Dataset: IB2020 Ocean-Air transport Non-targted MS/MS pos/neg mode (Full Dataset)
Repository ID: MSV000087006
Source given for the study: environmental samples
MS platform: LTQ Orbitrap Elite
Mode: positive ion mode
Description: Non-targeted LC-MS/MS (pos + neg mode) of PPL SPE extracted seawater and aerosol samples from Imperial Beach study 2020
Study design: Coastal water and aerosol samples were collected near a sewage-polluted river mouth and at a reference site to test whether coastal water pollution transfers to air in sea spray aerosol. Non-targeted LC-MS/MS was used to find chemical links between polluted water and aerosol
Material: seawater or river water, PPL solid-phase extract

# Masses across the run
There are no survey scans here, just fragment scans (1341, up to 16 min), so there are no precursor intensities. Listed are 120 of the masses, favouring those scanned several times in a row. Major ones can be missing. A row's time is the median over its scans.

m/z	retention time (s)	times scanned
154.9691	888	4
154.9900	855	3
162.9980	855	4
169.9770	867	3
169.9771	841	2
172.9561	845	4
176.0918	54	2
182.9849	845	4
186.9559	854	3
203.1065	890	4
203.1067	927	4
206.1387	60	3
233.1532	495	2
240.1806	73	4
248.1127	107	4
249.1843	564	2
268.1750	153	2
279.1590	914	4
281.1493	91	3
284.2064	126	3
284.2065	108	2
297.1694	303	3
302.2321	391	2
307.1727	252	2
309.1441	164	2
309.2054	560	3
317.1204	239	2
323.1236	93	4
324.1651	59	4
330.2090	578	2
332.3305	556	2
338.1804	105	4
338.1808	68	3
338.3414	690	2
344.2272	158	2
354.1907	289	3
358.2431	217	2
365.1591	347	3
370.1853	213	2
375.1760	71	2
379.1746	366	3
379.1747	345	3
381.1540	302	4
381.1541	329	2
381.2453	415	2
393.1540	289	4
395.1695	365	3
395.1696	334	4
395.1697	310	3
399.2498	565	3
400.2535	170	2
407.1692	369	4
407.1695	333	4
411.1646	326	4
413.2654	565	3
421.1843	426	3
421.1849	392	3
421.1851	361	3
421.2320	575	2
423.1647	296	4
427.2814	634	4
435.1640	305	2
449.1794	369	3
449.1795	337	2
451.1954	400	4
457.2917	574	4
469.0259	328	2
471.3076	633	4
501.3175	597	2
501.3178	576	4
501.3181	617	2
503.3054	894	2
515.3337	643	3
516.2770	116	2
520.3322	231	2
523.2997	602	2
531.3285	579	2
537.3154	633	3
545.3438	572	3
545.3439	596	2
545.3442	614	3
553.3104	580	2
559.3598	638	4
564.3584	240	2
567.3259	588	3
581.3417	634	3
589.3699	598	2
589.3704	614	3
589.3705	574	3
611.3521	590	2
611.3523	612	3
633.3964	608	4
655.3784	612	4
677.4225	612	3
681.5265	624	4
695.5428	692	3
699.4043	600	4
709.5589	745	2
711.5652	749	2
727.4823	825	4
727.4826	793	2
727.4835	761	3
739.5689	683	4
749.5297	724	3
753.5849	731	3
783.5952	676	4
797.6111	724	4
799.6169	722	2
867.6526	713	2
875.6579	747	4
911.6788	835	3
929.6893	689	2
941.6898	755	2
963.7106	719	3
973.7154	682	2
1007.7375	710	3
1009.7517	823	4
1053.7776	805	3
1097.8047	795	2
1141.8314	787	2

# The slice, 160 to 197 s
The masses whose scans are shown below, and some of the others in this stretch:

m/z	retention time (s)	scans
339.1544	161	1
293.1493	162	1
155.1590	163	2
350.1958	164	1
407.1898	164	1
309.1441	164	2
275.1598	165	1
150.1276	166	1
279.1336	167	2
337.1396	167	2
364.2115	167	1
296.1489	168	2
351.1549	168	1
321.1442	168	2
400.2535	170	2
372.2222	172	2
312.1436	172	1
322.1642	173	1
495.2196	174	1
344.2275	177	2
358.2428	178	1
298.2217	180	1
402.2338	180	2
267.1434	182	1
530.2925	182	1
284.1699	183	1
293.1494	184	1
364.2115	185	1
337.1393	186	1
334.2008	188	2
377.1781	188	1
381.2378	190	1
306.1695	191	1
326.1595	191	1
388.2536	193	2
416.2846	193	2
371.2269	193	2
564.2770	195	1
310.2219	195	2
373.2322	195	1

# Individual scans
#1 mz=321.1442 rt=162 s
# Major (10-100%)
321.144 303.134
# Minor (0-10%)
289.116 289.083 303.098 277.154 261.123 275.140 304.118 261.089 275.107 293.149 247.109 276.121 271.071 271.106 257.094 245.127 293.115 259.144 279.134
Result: Tentative composition C16H21N2O5+. Another ion of the same compound would help confirm this.

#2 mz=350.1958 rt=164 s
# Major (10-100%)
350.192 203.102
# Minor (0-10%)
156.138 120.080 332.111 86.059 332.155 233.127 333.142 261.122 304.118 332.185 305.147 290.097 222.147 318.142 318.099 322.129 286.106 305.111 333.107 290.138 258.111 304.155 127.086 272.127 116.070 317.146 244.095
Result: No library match. No confident formula. Small ions: 156.138 C9H18NO+, 120.080 C8H10N+, 86.059 C4H8NO+.

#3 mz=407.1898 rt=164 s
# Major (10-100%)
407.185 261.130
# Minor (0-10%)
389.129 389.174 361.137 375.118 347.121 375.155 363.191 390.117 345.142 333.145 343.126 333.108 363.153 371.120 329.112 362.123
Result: Tentative composition C16H32NaO10+. This scan alone may not settle the call.
Fragment ions:
  407.185 = C16H32NaO10+ precursor
  261.130 = C10H22NaO6+

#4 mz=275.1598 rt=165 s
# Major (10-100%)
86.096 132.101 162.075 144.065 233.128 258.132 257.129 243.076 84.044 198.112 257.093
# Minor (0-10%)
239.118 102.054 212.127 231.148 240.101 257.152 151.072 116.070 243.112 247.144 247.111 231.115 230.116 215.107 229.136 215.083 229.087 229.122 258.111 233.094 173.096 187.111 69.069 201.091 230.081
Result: Ion C12H23N2O5+, likely [M+H]+ of C12H22N2O5; structure open. Likely class: Carboxylic acids and derivatives.
Possible structures for C12H22N2O5 [M+H]+ (probability):
  COC(=O)C(N)CCC(=O)NC(CC(C)C)C(=O)O (in silico): 8%
  CCC(C)C(NC(=O)CCC(N)C(=O)OC)C(=O)O (in silico): 3%
  other: 89%
Fragment ions:
  258.132 = C12H20NO5+ loss of NH3
  212.127 = C11H18NO3+ loss of CH5NO2
  198.112 = C10H16NO3+ loss of C2H7NO2
  162.075 = C6H12NO4+
  144.065 = C6H10NO3+
  132.101 = C6H14NO2+
  116.070 = C5H10NO2+
  102.054 = C4H8NO2+
  86.096 = C5H12N+
  84.044 = C4H6NO+

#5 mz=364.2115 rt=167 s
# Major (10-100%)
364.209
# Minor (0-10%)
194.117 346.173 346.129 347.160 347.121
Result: Ion formula C20H30NO5+; adduct and structure open. This scan alone may not settle the call.

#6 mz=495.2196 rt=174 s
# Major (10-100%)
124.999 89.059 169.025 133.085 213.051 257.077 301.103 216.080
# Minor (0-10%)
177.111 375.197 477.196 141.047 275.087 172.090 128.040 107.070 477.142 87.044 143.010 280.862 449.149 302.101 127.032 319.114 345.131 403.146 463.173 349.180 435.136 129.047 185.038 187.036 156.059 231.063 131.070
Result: Ion C18H40O13P+, likely [M+H]+ of C18H39O13P; structure open. Likely class: Organic phosphoric acids and derivatives.
Possible structures for C18H39O13P [M+H]+ (probability):
  O=P(O)(O)OCCOCCOCCOCCOCCOCCOCCOCCOCCO (in silico): 19%
  tris[2-[2-(2-hydroxyethoxy)ethoxy]ethyl] phosphate, O=P(OCCOCCOCCO)(OCCOCCOCCO)OCCOCCOCCO: 5%
  other: 76%
Fragment ions:
  301.103 = C10H22O8P+
  257.077 = C8H18O7P+
  213.051 = C6H14O6P+
  177.111 = C8H17O4+
  169.025 = C4H10O5P+
  143.010 = C2H8O5P+
  133.085 = C6H13O3+
  124.999 = C2H6O4P+
  107.070 = C4H11O3+
  89.059 = C4H9O2+
  87.044 = C4H7O2+

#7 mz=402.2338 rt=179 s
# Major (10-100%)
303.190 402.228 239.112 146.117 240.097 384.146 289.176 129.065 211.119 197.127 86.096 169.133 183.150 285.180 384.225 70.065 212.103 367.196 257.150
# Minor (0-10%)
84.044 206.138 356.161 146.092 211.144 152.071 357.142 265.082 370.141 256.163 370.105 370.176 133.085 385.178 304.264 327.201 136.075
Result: Tentative composition C17H32N5O6+.
Fragment ions:
  402.228 = C17H32N5O6+ precursor
  367.196 = C17H27N4O5+ loss of H2O + NH3
  327.201 = C15H27N4O4+ loss of C2H5NO2
  303.190 = C14H27N2O5+ loss of C3H5N3O
  240.097 = C10H14N3O4+
  239.112 = C10H15N4O3+
  212.103 = C11H16O4+•
  211.144 = C11H19N2O2+
  211.119 = C11H17NO3+•
  197.127 = C10H17N2O2+
  169.133 = C9H17N2O+
  152.071 = C8H10NO2+
  146.117 = C7H16NO2+
  146.092 = C5H12N3O2+
  136.075 = C8H10NO+
  133.085 = C6H13O3+
  129.065 = C5H9N2O2+
  86.096 = C5H12N+
  84.044 = C4H6NO+
  70.065 = C4H8N+

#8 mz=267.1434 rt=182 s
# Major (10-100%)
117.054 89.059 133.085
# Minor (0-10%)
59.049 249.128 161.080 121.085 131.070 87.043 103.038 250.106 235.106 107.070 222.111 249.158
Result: Ion C11H23O7+, likely [M+H]+ of C11H22O7; structure open. Likely class: Carboxylic acids and derivatives.
Possible structures for C11H22O7 [M+H]+ (probability):
  COC(=O)COCCOCCOCCOCCO: 37%
  other: 63%
Fragment ions:
  133.085 = C6H13O3+
  117.054 = C5H9O3+
  89.059 = C4H9O2+
  59.049 = C3H7O+

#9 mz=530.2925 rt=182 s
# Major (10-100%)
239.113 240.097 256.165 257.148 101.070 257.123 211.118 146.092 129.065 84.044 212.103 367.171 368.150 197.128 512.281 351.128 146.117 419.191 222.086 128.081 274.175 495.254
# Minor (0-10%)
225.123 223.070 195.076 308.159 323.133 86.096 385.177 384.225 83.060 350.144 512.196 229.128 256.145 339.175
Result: Ion C22H40N7O8+, likely [M+H]+ of C22H39N7O8; structure open. Likely class: Polypeptides.
Fragment ions:
  512.281 = C22H38N7O7+ loss of H2O
  495.254 = C22H35N6O7+ loss of H2O + NH3
  419.191 = C20H27N4O6+
  368.150 = C10H22N7O8+
  367.171 = C15H23N6O5+
  351.128 = C17H21NO7+•
  323.133 = C14H19N4O5+
  308.159 = C15H22N3O4+
  257.148 = C12H21N2O4+
  257.123 = C10H17N4O4+
  256.165 = C12H22N3O3+
  239.113 = C10H15N4O3+
  229.128 = C9H17N4O3+
  225.123 = C11H17N2O3+
  223.070 = C10H11N2O4+
  222.086 = C10H12N3O3+
  212.103 = C9H14N3O3+
  211.118 = C9H15N4O2+
  197.128 = C10H17N2O2+
  195.076 = C9H11N2O3+
  146.117 = C7H16NO2+
  146.092 = C5H12N3O2+
  129.065 = C5H9N2O2+
  128.081 = C5H10N3O+
  101.070 = C4H9N2O+
  86.096 = C5H12N+
  84.044 = C4H6NO+
  83.060 = C4H7N2+

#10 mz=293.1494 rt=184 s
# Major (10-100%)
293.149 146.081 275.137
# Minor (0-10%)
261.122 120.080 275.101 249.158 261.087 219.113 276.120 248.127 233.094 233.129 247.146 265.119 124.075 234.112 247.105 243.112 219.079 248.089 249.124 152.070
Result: Ion formula C15H21N2O4+; adduct and structure open.
Fragment ions:
  293.149 = C15H21N2O4+ precursor
  275.137 = C15H19N2O3+ loss of H2O
  261.122 = C14H17N2O3+ loss of CH4O
  249.158 = C14H21N2O2+ loss of CO2
  248.127 = C14H18NO3+ loss of CH3NO
  247.105 = C13H15N2O3+ loss of C2H6O
  243.112 = C14H15N2O2+
  234.112 = C13H16NO3+ loss of C2H5NO
  152.070 = C8H10NO2+
  146.081 = C6H12NO3+
  124.075 = C7H10NO+
  120.080 = C8H10N+

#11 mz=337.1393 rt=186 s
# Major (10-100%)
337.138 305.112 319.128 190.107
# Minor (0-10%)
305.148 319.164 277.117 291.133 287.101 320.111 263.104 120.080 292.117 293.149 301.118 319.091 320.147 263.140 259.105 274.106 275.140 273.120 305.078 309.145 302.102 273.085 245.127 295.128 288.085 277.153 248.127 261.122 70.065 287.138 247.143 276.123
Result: Tentative composition C16H21N2O6+.
Fragment ions:
  337.138 = C16H21N2O6+ precursor
  320.111 = C16H18NO6+ loss of NH3
  319.128 = C16H19N2O5+ loss of H2O
  305.112 = C15H17N2O5+ loss of CH4O
  302.102 = C16H16NO5+ loss of H2O + NH3
  301.118 = C16H17N2O4+ loss of 2 H2O
  295.128 = C14H19N2O5+ loss of C2H2O
  293.149 = C15H21N2O4+ loss of CO2
  292.117 = C15H18NO5+ loss of CH3NO
  291.133 = C15H19N2O4+ loss of CH2O2
  288.085 = C15H14NO5+
  287.101 = C15H15N2O4+
  277.117 = C14H17N2O4+ loss of C2H4O2
  274.106 = C15H16NO4+ loss of CH5NO2
  273.085 = C14H13N2O4+
  261.122 = C14H17N2O3+ loss of C2H4O3
  259.105 = C14H15N2O3+ loss of C2H6O3
  248.127 = C14H18NO3+ loss of C2H3NO3
  247.143 = C14H19N2O2+ loss of C2H2O4
  245.127 = C14H17N2O2+ loss of C2H4O4
  190.107 = C8H16NO4+
  120.080 = C8H10N+
  70.065 = C4H8N+

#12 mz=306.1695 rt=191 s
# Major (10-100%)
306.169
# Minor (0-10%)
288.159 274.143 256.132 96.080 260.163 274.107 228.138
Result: Ion C17H24NO4+, likely [M+H]+ of C17H23NO4; structure open.
Possible structures for C17H23NO4 [M+H]+ (probability):
  COC1CC=C2CCN3CCCC4(O)COC(=O)C=C4C23C1: 21%
  COC1CC=C2CCN3CCCC4(CO)OC(=O)C=C4C23C1: 6%
  CCC1=CC2CC3(OC(=O)C=C13)C1CCC(C(OC)OC)N21: 4%
  COC(=O)CCC1CC2=CC(=O)OC23CC1N1CCCCC13 (in silico): 3%
  other: 66%
Fragment ions:
  306.169 = C17H24NO4+ precursor
  288.159 = C17H22NO3+ loss of H2O
  274.143 = C16H20NO3+ loss of CH4O
  260.163 = C16H22NO2+ loss of CH2O2
  256.132 = C16H18NO2+
  96.080 = C6H10N+

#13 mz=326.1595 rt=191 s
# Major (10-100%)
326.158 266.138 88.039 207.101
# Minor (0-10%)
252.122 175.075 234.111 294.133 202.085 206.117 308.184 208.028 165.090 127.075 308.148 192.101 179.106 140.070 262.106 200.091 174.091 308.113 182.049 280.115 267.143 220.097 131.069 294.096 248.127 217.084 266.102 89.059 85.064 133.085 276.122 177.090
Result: Ion C16H24NO6+, likely [M+H]+ of C16H23NO6; structure open. Likely class: Carboxylic acids and derivatives.
Fragment ions:
  326.158 = C16H24NO6+ precursor
  308.148 = C16H22NO5+ loss of H2O
  294.133 = C15H20NO5+ loss of CH4O
  266.138 = C14H20NO4+ loss of C2H4O2
  262.106 = C14H16NO4+
  252.122 = C13H18NO4+ loss of C3H6O2
  234.111 = C13H16NO3+ loss of C3H8O3
  220.097 = C12H14NO3+
  207.101 = C12H15O3+
  206.117 = C12H16NO2+
  200.091 = C9H14NO4+
  192.101 = C11H14NO2+
  179.106 = C11H15O2+
  175.075 = C11H11O2+
  174.091 = C11H12NO+
  165.090 = C10H13O2+
  140.070 = C7H10NO2+
  131.069 = C6H11O3+
  127.075 = C7H11O2+
  88.039 = C3H6NO2+

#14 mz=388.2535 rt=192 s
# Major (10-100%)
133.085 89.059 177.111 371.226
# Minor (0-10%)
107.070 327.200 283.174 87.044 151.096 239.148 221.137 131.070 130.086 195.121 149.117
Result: [M+NH4]+ of C16H34O9: Octaethylene glycol, OCCOCCOCCOCCOCCOCCOCCOCCO. Likely class: Organooxygen compounds.
Possible structures for C16H34O9 [M+NH4]+ (probability):
  Octaethylene glycol, OCCOCCOCCOCCOCCOCCOCCOCCO: 90%
  other: 10%
Fragment ions:
  371.226 = C16H35O9+ loss of NH3
  327.200 = C14H31O8+ (piece *OCCOCCOCCOCCOCCOCCOCCO)
  177.111 = C8H17O4+ (piece *CCOCCOCCOCCO)
  133.085 = C6H13O3+ (piece *CCOCCOCCO)
  107.070 = C4H11O3+ (piece *OCCOCCO)
  89.059 = C4H9O2+ (piece *CCOCCO)

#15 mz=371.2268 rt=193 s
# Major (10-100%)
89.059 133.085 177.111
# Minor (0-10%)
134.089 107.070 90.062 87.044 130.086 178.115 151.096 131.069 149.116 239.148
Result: Ion formula C16H35O9+; adduct and structure open. Likely class: Organooxygen compounds.
Fragment ions:
  177.111 = C8H17O4+
  133.085 = C6H13O3+
  107.070 = C4H11O3+
  89.059 = C4H9O2+
  87.044 = C4H7O2+

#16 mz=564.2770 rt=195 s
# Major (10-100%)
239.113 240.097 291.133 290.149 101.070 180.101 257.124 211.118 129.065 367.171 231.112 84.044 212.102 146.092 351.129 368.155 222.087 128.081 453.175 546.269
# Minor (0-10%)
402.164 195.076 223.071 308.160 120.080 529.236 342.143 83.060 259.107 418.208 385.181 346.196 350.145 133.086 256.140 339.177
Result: Ion C25H38N7O8+, likely [M+H]+ of C25H37N7O8; structure open. Likely class: Polypeptides.
Possible structures for C25H37N7O8 [M+H]+ (probability):
  COC(=O)C(Cc1ccccc1)NC(=O)C(CCC(N)=O)NC(=O)C(CCC(N)=O)NC(=O)C(N)CCC(N)=O (in silico): 21%
  other: 79%
Fragment ions:
  453.175 = C23H25N4O6+
  402.164 = C20H24N3O6+
  385.181 = C15H25N6O6+
  368.155 = C15H22N5O6+
  367.171 = C15H23N6O5+
  342.143 = C18H20N3O4+
  290.149 = C15H20N3O3+
  259.107 = C14H15N2O3+
  257.124 = C10H17N4O4+
  256.140 = C10H18N5O3+
  239.113 = C10H15N4O3+
  231.112 = C13H15N2O2+
  222.087 = C10H12N3O3+
  212.102 = C9H14N3O3+
  211.118 = C9H15N4O2+
  195.076 = C9H11N2O3+
  180.101 = C10H14NO2+
  146.092 = C5H12N3O2+
  133.086 = C6H13O3+
  129.065 = C5H9N2O2+
  128.081 = C5H10N3O+
  120.080 = C8H10N+
  101.070 = C4H9N2O+
  84.044 = C4H6NO+
  83.060 = C4H7N2+

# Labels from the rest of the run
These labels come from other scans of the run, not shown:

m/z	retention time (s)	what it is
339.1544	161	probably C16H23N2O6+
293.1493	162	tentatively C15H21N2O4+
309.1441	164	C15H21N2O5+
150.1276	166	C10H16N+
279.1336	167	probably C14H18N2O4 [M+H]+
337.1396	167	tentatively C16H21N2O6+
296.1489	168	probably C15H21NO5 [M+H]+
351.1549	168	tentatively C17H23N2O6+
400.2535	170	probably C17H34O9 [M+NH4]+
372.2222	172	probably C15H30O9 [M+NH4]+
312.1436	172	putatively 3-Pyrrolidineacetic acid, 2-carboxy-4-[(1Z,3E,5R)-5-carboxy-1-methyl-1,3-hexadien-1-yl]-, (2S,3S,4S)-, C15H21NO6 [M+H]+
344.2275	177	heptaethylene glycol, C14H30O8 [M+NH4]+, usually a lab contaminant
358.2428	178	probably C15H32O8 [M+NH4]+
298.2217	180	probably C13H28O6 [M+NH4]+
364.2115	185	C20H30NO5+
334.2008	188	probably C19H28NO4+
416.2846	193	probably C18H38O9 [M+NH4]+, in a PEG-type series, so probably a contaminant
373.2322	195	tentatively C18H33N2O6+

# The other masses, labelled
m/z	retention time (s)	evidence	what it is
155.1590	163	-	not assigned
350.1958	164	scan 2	not assigned
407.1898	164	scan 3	tentatively C16H32NaO10+
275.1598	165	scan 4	probably C12H22N2O5 [M+H]+
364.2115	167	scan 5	probably C20H30NO5+
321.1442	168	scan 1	tentatively C16H21N2O5+
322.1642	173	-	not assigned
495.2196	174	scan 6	probably C18H39O13P [M+H]+
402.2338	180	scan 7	tentatively C17H32N5O6+
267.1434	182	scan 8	probably C11H22O7 [M+H]+
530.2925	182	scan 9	probably C22H39N7O8 [M+H]+
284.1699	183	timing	probably [M+NH4]+ of the molecule that gives 267.1434 (C11H22O7)
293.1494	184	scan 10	C15H21N2O4+
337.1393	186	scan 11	tentatively C16H21N2O6+
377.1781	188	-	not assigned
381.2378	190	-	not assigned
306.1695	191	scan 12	probably C17H23NO4 [M+H]+
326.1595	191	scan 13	probably C16H23NO6 [M+H]+
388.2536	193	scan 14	Octaethylene glycol, C16H34O9 [M+NH4]+, usually a lab contaminant
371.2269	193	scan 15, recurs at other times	C16H35O9+ (perhaps background, or a peak's tail)
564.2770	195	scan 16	probably C25H37N7O8 [M+H]+
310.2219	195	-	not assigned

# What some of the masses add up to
- At 182 s, 2 masses probably come from one molecule, C11H22O7: 267.1434 [M+H]+ and 284.1699 [M+NH4]+.